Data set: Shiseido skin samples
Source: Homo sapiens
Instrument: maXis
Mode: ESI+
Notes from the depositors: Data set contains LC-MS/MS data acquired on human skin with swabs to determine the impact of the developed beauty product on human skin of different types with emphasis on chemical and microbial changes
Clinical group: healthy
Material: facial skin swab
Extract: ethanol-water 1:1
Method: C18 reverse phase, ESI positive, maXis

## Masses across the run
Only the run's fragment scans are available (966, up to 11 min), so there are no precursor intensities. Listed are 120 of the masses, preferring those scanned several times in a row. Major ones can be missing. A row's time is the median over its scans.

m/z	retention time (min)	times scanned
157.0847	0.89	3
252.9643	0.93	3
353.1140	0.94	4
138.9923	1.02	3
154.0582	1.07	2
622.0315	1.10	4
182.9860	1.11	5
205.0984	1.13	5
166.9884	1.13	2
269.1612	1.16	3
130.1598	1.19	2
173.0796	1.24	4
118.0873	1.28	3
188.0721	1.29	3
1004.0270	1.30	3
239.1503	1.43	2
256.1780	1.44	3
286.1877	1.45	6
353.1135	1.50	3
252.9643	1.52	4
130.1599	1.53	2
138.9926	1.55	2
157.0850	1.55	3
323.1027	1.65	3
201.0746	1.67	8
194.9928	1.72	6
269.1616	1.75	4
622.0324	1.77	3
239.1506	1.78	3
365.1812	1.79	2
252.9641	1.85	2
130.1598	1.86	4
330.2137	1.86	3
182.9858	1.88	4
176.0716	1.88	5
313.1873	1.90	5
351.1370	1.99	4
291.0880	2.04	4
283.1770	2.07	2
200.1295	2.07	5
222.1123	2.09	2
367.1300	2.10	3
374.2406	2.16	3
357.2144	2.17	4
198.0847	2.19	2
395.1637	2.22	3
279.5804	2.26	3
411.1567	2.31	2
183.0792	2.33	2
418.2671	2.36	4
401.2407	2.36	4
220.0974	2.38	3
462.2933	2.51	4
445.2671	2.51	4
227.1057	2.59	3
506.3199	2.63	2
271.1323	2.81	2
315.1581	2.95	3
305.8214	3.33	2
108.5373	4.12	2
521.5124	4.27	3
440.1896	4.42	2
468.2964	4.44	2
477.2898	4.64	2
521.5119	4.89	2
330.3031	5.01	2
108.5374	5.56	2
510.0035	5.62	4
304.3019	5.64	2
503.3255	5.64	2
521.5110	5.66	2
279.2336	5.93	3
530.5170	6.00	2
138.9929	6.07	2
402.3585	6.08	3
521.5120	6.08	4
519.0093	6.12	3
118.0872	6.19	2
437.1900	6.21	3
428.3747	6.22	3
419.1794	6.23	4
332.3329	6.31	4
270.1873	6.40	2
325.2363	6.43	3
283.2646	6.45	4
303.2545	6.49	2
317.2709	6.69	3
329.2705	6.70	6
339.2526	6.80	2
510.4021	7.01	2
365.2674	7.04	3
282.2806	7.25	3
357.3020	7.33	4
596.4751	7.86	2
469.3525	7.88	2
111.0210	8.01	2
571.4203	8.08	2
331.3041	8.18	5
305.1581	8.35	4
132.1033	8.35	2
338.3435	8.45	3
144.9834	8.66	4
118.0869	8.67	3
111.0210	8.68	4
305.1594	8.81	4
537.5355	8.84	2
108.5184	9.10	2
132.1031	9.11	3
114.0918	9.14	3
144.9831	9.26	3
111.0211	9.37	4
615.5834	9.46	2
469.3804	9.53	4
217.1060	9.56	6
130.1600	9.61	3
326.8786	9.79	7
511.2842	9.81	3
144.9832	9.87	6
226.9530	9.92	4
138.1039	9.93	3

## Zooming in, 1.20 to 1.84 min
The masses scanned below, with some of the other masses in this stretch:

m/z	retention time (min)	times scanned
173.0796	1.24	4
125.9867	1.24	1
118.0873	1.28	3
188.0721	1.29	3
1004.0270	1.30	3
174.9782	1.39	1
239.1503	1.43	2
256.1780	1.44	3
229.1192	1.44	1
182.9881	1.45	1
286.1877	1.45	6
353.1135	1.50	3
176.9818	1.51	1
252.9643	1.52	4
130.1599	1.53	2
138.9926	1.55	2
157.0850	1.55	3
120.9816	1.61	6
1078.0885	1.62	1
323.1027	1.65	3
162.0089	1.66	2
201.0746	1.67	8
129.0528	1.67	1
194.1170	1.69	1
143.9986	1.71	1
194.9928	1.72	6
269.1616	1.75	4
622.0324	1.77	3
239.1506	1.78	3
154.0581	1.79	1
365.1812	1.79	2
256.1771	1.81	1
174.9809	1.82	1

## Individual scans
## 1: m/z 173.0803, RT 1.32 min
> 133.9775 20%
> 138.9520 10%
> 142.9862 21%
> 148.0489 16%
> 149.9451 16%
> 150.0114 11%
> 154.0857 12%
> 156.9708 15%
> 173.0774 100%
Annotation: Ion formula probably C6H14NaO4+. Another ion of the same compound would help confirm this.

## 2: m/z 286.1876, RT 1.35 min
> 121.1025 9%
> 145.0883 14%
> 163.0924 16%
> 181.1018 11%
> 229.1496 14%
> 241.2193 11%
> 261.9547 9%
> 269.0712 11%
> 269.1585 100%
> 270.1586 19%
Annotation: C11H28NO7+; most likely C11H24O7 as [M+NH4]+. No structure assigned. This scan alone may not settle the call. Estimated probability 0.90.
Fragment ions: 121.1025: C9H13+ | 269.1585: C11H25O7+ (NH3 lost)
Structure candidates for C11H24O7 [M+NH4]+, most likely first: 2-[2-[2,3-bis(2-hydroxyethoxy)propoxy]ethoxy]ethanol, OCCOCCOCC(COCCO)OCCO 0.12 | 1,3-bis[2-(2-hydroxyethoxy)ethoxy]propan-2-ol, OCCOCCOCC(O)COCCOCCO 0.12 | OCCOCC(CO)(COCCO)COCCO 0.06 | COCC(CO)(CO)COCC(CO)(CO)CO 0.06 | something else 0.64

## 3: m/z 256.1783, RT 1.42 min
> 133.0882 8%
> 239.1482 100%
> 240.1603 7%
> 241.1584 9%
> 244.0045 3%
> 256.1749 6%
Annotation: [M+NH4]+ of C10H22O6, probably pentaethylene glycol, OCCOCCOCCOCCOCCO. This scan alone may not settle the call. Estimated probability 0.71.
Fragment ions: 239.1482: C10H23O6+ (NH3 lost) | 256.1749: precursor
Structure candidates for C10H22O6 [M+NH4]+, most likely first: pentaethylene glycol, OCCOCCOCCOCCOCCO 0.71 | something else 0.29

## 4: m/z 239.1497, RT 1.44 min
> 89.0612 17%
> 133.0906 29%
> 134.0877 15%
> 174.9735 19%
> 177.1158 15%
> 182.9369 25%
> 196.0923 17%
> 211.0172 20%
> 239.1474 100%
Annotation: Appears at about the same time as scan 3, and together they fit one molecule, C10H22O6, as [M+NH4]+ there and [M+H]+ here. So this ion is probably C10H23O6+.

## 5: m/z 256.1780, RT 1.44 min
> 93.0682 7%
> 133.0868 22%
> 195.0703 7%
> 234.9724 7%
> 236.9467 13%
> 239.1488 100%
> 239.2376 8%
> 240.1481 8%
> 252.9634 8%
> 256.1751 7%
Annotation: [M+NH4]+ of C10H22O6, probably pentaethylene glycol, OCCOCCOCCOCCOCCO. This scan alone may not settle the call. Estimated probability 0.81.
Fragment ions: 93.0682: C7H9+ | 133.0868: C6H13O3+ from *CCOCCOCCO | 239.1488: C10H23O6+ (NH3 lost) | 256.1751: precursor
Structure candidates for C10H22O6 [M+NH4]+, most likely first: pentaethylene glycol, OCCOCCOCCOCCOCCO 0.81 | something else 0.19

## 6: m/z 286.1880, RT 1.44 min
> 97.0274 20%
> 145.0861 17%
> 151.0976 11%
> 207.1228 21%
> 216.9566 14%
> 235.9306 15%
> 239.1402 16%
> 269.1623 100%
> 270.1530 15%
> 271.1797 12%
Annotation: C11H28NO7+; most likely C11H24O7 as [M+NH4]+. No structure assigned. This scan alone may not settle the call. Estimated probability 0.91.
Fragment ions: 97.0274: C5H5O2+ | 145.0861: C7H13O3+ | 151.0976: C6H15O4+ | 207.1228: C9H19O5+ | 269.1623: C11H25O7+ (NH3 lost) | 270.1530: C10H24NO7+ (CH4 lost)
Structure candidates for C11H24O7 [M+NH4]+, most likely first: 1,3-bis[2-(2-hydroxyethoxy)ethoxy]propan-2-ol, OCCOCCOCC(O)COCCOCCO 0.24 | OCCOCC(CO)(COCCO)COCCO 0.09 | COCC(O)COCC(O)COCC(O)COC 0.04 | COCC(CO)(CO)COCC(CO)(CO)CO 0.04 | OCCOCCOCCOCC(CO)(CO)CO 0.03 | something else 0.56

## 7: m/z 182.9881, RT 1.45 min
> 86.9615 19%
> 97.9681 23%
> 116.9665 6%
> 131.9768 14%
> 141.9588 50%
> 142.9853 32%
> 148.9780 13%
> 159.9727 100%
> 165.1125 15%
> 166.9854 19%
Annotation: Ion formula probably C9H4NaOS+. This scan alone may not settle the call. Much of the strong signal is not assigned to this ion.

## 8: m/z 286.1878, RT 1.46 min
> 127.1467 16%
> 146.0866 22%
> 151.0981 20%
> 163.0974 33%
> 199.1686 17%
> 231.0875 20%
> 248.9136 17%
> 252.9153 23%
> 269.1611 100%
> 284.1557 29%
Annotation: The ion is C11H28NO7+. This scan alone may not settle the call. Much of the strong signal is not assigned to this ion.

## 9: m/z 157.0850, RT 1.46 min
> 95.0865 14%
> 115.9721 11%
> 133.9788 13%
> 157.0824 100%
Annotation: Ion formula probably C6H14NaO3+. This scan alone may not settle the call.

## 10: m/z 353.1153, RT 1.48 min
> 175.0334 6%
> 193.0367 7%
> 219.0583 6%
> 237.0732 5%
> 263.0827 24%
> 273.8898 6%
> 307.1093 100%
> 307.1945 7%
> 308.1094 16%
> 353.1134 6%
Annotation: Ion formula probably C19H17N2O5+. This scan alone may not settle the call. Estimated probability 0.71.
Fragment ions: 175.0334: C5H7N2O5+ | 237.0732: C12H13O5+ | 263.0827: C16H11N2O2+ (C3H6O3 lost) | 307.1093: C18H15N2O3+ (CH2O2 lost) | 353.1134: precursor

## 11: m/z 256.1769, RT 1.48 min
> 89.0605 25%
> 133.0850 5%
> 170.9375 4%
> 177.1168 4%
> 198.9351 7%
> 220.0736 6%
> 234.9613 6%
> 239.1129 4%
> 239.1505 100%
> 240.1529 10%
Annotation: [M+NH4]+ of C10H22O6, probably pentaethylene glycol, OCCOCCOCCOCCOCCO. This scan alone may not settle the call. Estimated probability 0.82.
Fragment ions: 89.0605: C4H9O2+ from *CCOCCO | 133.0850: C6H13O3+ from *CCOCCOCCO | 239.1505: C10H23O6+ (NH3 lost)
Structure candidates for C10H22O6 [M+NH4]+, most likely first: pentaethylene glycol, OCCOCCOCCOCCOCCO 0.82 | something else 0.18

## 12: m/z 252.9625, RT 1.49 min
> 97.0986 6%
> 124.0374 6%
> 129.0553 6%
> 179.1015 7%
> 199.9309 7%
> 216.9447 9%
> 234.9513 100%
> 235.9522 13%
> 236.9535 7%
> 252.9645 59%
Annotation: Likely inorganic or metal-containing ion. Estimated probability 0.80.

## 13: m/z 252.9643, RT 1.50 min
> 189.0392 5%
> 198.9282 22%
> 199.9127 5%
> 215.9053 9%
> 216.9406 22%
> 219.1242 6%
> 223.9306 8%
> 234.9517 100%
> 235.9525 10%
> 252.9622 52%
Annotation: Likely inorganic or metal-containing ion. Estimated probability 0.80.

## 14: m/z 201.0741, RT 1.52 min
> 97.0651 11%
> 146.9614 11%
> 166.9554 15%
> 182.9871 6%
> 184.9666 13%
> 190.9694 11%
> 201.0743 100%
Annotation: Likely inorganic or metal-containing ion. This scan alone may not settle the call. Estimated probability 0.75.

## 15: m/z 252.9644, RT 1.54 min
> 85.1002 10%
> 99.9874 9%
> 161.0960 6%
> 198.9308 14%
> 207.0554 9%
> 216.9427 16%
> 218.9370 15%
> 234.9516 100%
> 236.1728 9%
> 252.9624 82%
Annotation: Likely inorganic or metal-containing ion. Estimated probability 0.80.

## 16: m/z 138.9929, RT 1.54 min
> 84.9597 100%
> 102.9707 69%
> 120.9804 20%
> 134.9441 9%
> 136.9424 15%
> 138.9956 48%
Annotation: Probably not a sample metabolite as such: calcium adduct ion, CaCH7O5+. Estimated probability 0.79.

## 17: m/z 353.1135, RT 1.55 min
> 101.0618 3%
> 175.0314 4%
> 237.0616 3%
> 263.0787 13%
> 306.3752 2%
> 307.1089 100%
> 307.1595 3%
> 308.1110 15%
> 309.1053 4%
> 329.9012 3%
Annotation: Ion formula probably C19H17N2O5+. This scan alone may not settle the call. Estimated probability 0.70.
Fragment ions: 307.1089: C18H15N2O3+ (CH2O2 lost)

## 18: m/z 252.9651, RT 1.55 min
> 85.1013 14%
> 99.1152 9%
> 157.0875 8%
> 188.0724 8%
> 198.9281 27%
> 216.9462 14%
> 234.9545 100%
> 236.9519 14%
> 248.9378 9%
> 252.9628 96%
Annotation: Likely inorganic or metal-containing ion. Estimated probability 0.80.

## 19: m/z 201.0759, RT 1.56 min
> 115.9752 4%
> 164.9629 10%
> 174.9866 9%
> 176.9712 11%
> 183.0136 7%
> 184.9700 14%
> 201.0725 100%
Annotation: Likely inorganic or metal-containing ion. This scan alone may not settle the call. Estimated probability 0.78.

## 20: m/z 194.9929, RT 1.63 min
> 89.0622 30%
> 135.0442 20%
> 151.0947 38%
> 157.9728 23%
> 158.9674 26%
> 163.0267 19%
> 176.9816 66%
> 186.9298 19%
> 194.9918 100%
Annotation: Likely inorganic or metal-containing ion. This scan alone may not settle the call. Estimated probability 0.77.

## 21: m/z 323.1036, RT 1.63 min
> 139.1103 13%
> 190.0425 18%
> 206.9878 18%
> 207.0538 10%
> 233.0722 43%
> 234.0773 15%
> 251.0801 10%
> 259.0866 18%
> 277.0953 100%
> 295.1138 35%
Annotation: Ion formula probably C18H15N2O4+. This scan alone may not settle the call. Estimated probability 0.72.
Fragment ions: 207.0538: C13H7N2O+ | 233.0722: C15H9N2O+ (C3H6O3 lost) | 251.0801: C15H11N2O2+ (C3H4O2 lost) | 259.0866: C17H11N2O+ (CH2O2 + H2O lost) | 277.0953: C17H13N2O2+ (CH2O2 lost)
Structure candidates for C18H14N2O4 [M+H]+, most likely first: CC(C(=O)O)N1C(=O)c2ccccc2N2C(=O)c3ccccc3C21 (in silico) 0.12 | something else 0.88

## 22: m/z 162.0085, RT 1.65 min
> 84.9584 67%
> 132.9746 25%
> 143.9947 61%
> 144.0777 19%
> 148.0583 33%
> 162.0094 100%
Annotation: Likely inorganic or metal-containing ion. This scan alone may not settle the call. Estimated probability 0.73.

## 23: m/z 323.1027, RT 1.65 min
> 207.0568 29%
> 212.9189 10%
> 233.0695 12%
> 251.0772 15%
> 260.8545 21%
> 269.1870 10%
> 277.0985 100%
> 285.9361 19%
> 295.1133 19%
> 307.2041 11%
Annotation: Ion formula probably C18H15N2O4+. This scan alone may not settle the call. Estimated probability 0.71.
Fragment ions: 207.0568: C13H7N2O+ | 233.0695: C15H9N2O+ (C3H6O3 lost) | 277.0985: C17H13N2O2+ (CH2O2 lost)
Structure candidates for C18H14N2O4 [M+H]+, most likely first: CC(C(=O)O)N1C(=O)c2ccccc2N2C(=O)c3ccccc3C21 (in silico) 0.12 | something else 0.88

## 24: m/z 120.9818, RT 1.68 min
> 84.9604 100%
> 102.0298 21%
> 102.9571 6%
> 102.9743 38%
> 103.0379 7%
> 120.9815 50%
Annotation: Precursor loses 2 H2O to 84.9604.

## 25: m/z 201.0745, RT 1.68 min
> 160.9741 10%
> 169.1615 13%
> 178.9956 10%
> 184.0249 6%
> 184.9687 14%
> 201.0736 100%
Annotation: Likely inorganic or metal-containing ion. This scan alone may not settle the call. Estimated probability 0.78.

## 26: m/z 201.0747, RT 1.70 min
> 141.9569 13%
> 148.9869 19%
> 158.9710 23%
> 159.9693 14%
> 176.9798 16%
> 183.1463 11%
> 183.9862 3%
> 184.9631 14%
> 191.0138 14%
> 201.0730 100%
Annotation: Likely inorganic or metal-containing ion. This scan alone may not settle the call. Estimated probability 0.78.

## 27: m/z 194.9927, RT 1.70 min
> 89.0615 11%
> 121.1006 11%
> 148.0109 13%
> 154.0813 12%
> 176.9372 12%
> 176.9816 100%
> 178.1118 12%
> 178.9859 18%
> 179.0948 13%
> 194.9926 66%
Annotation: The ion is C6H4NaO6+. This scan alone may not settle the call. Estimated probability 0.94.
Structure candidates for C6H4O6 [M+Na]+, most likely first: Tetrahydroxyquinone, O=C1C(O)=C(O)C(=O)C(O)=C1O 0.12 | 3,5-dihydroxy-4-oxo-4H-pyran-2-carboxylic acid, O=C(O)c1occ(O)c(=O)c1O 0.08 | something else 0.80

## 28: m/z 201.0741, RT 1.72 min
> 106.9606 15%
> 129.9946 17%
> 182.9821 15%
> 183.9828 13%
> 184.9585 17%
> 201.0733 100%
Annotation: Likely inorganic or metal-containing ion. This scan alone may not settle the call. Estimated probability 0.78.

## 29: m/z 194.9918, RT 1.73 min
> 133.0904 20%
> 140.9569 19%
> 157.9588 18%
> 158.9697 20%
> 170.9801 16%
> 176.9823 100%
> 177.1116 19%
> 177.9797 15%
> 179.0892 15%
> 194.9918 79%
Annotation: The ion is C6H4NaO6+. This scan alone may not settle the call.

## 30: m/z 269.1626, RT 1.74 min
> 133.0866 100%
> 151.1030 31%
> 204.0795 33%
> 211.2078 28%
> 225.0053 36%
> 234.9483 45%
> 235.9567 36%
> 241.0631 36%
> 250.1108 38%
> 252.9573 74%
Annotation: Unknown.

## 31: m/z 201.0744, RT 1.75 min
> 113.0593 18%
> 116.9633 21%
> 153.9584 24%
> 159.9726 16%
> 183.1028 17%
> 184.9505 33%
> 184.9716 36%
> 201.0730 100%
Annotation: Likely inorganic or metal-containing ion. This scan alone may not settle the call. Estimated probability 0.78.

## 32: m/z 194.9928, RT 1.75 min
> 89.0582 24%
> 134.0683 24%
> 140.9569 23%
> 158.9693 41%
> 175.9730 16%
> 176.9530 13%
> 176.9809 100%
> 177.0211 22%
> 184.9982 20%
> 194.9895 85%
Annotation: Likely inorganic or metal-containing ion. Estimated probability 0.80.

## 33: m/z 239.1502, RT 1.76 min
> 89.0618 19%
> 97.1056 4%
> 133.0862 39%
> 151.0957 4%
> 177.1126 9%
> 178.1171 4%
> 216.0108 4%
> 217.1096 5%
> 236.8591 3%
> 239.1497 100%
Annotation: [M+H]+ of C10H22O6, probably pentaethylene glycol, OCCOCCOCCOCCOCCO. This scan alone may not settle the call. Estimated probability 0.86.
Fragment ions: 133.0862: C6H13O3+ from *CCOCCOCCO | 151.0957: C6H15O4+ from *OCCOCCOCCO | 177.1126: C8H17O4+ from *CCOCCOCCOCCO | 239.1497: precursor
Structure candidates for C10H22O6 [M+H]+, most likely first: pentaethylene glycol, OCCOCCOCCOCCOCCO 0.86 | something else 0.14

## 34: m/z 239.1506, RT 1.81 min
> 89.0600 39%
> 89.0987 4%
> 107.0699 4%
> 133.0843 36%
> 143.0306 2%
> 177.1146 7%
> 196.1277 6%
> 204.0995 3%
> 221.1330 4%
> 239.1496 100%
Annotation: Ion formula probably C10H23O6+. Estimated probability 0.69.
Fragment ions: 89.0600: C4H9O2+ | 107.0699: C4H11O3+ | 133.0843: C6H13O3+ | 239.1496: precursor
Structure candidates for C10H22O6 [M+H]+, most likely first: pentaethylene glycol, OCCOCCOCCOCCOCCO 0.25 | something else 0.75

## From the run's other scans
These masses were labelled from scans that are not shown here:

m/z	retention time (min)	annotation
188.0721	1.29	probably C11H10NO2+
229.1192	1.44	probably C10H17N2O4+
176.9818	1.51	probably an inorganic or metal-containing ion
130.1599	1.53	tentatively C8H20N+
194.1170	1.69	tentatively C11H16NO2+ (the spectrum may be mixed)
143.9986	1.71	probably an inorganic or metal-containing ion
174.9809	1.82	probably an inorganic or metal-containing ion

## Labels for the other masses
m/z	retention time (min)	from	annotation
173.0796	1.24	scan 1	tentatively C6H14NaO4+
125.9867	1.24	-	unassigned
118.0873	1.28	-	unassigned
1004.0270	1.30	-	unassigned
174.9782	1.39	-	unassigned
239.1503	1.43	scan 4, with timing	probably [M+H]+ of the molecule that gives 256.1780 (likely pentaethylene glycol), usually a lab contaminant
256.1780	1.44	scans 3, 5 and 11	likely pentaethylene glycol, C10H22O6 [M+NH4]+, usually a lab contaminant
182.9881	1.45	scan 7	tentatively C9H4NaOS+ (the spectrum may be mixed)
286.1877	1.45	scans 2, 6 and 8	probably C11H24O7 [M+NH4]+
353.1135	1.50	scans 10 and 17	tentatively C19H17N2O5+
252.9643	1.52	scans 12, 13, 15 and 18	probably an inorganic or metal-containing ion
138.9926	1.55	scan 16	probably a calcium adduct ion
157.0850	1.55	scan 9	tentatively C6H14NaO3+
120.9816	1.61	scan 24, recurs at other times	unassigned (perhaps background, or a peak's tail)
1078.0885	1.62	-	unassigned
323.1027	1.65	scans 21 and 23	tentatively C18H15N2O4+
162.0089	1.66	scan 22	probably an inorganic or metal-containing ion
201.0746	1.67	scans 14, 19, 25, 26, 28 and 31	probably an inorganic or metal-containing ion
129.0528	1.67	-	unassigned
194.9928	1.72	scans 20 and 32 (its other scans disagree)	probably an inorganic or metal-containing ion
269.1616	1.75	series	likely an ethoxylated polymer, in a series with steps of C2H4O
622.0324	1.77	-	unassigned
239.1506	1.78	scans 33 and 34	likely pentaethylene glycol, C10H22O6 [M+H]+, usually a lab contaminant
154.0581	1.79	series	likely an ethoxylated polymer, in a series with steps of C2H4O
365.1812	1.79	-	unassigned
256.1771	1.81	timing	probably [M+NH4]+ of the molecule that gives 239.1506 (likely pentaethylene glycol), usually a lab contaminant

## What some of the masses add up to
- At 1.44 min, 2 masses probably come from one molecule, likely pentaethylene glycol (C10H22O6), usually a lab contaminant: 256.1780 [M+NH4]+ and 239.1503 [M+H]+.
- At 1.78 min, 2 masses probably come from one molecule, likely pentaethylene glycol (C10H22O6), usually a lab contaminant: 239.1506 [M+H]+ and 256.1771 [M+NH4]+.